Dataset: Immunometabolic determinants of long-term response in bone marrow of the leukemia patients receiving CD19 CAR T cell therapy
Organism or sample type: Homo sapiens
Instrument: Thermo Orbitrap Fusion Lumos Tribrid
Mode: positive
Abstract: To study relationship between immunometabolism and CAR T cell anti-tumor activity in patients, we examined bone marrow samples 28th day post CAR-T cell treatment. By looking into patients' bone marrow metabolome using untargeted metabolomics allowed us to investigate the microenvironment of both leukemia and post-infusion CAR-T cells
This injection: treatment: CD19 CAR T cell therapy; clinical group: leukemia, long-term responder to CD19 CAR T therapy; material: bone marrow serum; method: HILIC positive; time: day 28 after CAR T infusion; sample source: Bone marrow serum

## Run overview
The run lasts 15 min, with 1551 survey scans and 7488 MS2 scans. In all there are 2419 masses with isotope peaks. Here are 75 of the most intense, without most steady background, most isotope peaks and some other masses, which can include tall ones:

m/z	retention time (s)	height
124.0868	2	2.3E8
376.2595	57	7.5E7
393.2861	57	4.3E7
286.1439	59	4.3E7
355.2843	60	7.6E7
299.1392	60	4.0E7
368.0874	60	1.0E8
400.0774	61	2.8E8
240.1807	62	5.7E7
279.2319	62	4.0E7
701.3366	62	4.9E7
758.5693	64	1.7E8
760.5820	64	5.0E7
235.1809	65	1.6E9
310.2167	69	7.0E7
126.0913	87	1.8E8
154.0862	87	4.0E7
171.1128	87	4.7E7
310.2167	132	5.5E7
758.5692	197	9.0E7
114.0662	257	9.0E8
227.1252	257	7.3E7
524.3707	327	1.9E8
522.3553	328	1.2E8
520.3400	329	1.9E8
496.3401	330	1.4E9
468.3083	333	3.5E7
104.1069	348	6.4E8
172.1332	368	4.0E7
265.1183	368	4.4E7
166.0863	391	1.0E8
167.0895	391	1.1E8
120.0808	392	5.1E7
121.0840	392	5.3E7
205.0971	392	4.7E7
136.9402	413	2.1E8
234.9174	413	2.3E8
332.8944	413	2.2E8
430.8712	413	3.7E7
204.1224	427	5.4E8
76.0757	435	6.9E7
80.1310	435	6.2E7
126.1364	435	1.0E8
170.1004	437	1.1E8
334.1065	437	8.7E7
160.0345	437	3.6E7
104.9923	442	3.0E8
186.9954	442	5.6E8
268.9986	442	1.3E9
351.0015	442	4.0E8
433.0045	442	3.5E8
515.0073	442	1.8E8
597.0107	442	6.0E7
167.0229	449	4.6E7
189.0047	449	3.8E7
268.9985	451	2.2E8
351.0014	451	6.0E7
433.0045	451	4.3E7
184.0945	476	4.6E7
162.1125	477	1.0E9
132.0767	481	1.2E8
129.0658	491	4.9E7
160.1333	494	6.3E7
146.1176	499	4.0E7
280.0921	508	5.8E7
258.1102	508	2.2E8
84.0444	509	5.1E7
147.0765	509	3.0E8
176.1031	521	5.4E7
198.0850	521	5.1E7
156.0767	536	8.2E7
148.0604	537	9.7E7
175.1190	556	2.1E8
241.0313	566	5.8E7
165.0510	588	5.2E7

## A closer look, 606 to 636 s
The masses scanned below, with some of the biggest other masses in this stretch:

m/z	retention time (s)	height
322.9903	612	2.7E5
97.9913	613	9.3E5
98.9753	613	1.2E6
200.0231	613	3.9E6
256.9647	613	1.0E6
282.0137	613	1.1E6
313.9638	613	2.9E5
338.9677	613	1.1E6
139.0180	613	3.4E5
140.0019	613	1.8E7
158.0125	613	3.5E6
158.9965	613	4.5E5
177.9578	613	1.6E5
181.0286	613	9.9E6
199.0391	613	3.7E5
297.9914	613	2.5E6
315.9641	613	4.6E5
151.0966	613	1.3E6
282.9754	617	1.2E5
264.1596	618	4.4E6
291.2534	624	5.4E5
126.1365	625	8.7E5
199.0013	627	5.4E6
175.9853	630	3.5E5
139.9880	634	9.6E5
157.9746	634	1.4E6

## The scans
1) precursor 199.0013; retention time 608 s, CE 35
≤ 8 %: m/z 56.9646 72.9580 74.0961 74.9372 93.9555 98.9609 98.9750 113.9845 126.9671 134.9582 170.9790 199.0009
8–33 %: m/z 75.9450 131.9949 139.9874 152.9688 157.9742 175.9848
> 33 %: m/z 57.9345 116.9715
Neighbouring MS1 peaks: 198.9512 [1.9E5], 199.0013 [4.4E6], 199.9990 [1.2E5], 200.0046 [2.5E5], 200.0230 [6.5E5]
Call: Likely inorganic or metal-containing ion.

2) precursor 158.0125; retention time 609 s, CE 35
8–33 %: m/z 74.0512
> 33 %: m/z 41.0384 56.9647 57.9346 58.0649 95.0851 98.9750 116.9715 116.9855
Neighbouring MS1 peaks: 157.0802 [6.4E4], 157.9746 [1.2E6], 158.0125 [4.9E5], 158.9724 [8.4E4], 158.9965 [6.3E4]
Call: Likely inorganic or metal-containing ion. The spectrum may be mixed.

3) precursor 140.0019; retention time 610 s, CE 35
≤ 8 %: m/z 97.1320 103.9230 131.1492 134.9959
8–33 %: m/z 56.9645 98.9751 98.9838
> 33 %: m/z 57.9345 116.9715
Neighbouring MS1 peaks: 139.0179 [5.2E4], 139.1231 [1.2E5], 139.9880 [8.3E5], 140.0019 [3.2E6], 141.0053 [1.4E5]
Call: Likely inorganic or metal-containing ion.

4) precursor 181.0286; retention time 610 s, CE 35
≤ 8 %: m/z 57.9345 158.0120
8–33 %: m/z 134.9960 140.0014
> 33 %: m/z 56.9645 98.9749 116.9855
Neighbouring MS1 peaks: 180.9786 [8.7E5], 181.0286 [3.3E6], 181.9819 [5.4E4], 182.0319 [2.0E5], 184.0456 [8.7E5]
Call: Likely inorganic or metal-containing ion.

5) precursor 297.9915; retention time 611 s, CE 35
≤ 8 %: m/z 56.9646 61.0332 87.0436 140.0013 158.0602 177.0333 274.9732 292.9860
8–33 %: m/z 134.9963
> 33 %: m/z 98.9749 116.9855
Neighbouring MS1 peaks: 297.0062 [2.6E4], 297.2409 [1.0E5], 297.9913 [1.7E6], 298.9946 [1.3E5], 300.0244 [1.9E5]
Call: Likely inorganic or metal-containing ion.

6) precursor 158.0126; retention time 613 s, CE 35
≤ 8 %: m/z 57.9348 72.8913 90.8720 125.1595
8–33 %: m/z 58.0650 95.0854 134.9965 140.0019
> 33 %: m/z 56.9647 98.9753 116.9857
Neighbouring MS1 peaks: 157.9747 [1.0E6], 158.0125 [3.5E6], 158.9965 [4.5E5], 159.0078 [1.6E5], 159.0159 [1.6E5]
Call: Likely inorganic or metal-containing ion.

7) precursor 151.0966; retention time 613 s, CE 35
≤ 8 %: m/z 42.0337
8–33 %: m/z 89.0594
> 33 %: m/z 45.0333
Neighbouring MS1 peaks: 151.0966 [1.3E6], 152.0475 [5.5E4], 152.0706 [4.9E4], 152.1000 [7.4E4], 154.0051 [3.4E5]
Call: Likely Triethylene glycol, OCCOCCOCCO (C6H14O4, [M+H]+). Likely class: Organooxygen compounds.
Candidates for C6H14O4 [M+H]+, with the chance of each:
  Triethylene glycol, OCCOCCOCCO: 0.77
  something else: 0.23
Fragment ions:
  89.0594 = C4H9O2+ from *CCOCCO
  45.0333 = C2H5O+

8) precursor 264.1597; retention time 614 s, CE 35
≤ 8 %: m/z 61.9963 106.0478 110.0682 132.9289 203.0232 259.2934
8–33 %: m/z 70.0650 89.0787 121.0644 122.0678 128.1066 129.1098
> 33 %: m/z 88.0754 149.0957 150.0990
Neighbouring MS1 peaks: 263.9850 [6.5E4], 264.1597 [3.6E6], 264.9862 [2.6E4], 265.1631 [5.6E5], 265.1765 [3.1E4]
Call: Ion C15H22NO3+, likely [M+H]+ of C15H21NO3; structure open. Much of the strong signal is not assigned to this ion.

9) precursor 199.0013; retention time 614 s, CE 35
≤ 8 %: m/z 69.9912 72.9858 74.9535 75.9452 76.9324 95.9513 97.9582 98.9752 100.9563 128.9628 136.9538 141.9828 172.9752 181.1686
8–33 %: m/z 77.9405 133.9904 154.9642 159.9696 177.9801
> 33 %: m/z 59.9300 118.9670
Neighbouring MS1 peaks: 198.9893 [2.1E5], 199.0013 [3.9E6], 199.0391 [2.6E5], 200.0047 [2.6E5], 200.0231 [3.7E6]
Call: Likely inorganic or metal-containing ion.

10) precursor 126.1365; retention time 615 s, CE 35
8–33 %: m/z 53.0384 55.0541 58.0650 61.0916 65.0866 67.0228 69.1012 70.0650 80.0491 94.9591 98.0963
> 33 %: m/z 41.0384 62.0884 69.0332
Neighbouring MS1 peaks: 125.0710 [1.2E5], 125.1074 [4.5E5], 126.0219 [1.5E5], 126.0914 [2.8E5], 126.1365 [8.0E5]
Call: Formula: undetermined. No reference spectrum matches.

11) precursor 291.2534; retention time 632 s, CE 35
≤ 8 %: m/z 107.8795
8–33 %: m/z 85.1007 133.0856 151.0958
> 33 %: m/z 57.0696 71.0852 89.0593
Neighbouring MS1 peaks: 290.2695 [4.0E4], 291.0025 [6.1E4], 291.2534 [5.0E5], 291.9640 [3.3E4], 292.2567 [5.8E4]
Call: Likely 2-[2-(2-decoxyethoxy)ethoxy]ethanol, CCCCCCCCCCOCCOCCOCCO or a close isomer (C16H34O4, [M+H]+).
Fragment ions:
  151.0958 = C6H15O4+
  85.1007 = C6H13+
  71.0852 = C5H11+
  57.0696 = C4H9+

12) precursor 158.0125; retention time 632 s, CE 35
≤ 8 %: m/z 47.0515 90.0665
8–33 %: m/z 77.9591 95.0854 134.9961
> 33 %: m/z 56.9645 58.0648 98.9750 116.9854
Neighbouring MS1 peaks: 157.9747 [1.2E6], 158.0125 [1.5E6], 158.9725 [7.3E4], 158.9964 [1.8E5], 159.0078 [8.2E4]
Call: Likely inorganic or metal-containing ion.

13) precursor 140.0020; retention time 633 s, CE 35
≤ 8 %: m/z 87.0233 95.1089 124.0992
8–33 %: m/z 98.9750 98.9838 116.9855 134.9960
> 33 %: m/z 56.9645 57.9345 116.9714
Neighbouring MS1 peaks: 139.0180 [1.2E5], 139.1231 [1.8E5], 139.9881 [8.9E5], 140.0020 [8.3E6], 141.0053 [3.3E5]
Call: Likely inorganic or metal-containing ion.

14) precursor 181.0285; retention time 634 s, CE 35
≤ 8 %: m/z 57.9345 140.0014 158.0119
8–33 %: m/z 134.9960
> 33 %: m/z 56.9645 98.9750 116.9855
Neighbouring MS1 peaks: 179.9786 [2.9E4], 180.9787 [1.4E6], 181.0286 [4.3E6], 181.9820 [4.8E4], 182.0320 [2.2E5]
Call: Likely inorganic or metal-containing ion.

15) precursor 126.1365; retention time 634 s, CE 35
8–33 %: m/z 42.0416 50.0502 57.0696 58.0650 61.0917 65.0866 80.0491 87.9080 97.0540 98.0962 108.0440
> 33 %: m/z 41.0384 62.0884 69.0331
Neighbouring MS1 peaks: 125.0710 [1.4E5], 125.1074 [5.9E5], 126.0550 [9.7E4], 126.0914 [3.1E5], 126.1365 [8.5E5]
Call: Formula: undetermined. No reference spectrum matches.

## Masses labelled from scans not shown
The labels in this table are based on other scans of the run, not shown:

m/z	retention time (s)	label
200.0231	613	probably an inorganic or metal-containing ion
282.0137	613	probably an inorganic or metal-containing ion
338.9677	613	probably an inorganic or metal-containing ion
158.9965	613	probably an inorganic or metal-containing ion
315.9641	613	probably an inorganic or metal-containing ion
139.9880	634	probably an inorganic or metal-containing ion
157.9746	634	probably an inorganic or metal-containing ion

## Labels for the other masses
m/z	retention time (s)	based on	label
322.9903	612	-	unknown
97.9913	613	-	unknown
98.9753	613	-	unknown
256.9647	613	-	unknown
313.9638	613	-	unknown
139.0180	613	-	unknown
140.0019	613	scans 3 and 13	probably an inorganic or metal-containing ion
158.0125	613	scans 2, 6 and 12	probably an inorganic or metal-containing ion
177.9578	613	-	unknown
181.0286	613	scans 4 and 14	probably an inorganic or metal-containing ion
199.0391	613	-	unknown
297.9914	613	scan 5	probably an inorganic or metal-containing ion
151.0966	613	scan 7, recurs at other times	likely Triethylene glycol, C6H14O4 [M+H]+, usually a lab contaminant (perhaps background, or a peak's tail)
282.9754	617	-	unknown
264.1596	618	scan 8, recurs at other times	probably C15H21NO3 [M+H]+ (the spectrum may be mixed) (perhaps background, or a peak's tail)
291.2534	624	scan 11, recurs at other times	likely 2-[2-(2-decoxyethoxy)ethoxy]ethanol or an isomer, C16H34O4 [M+H]+, usually a lab contaminant (perhaps background, or a peak's tail)
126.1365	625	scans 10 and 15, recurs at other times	unknown (perhaps background, or a peak's tail)
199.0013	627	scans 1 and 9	probably an inorganic or metal-containing ion
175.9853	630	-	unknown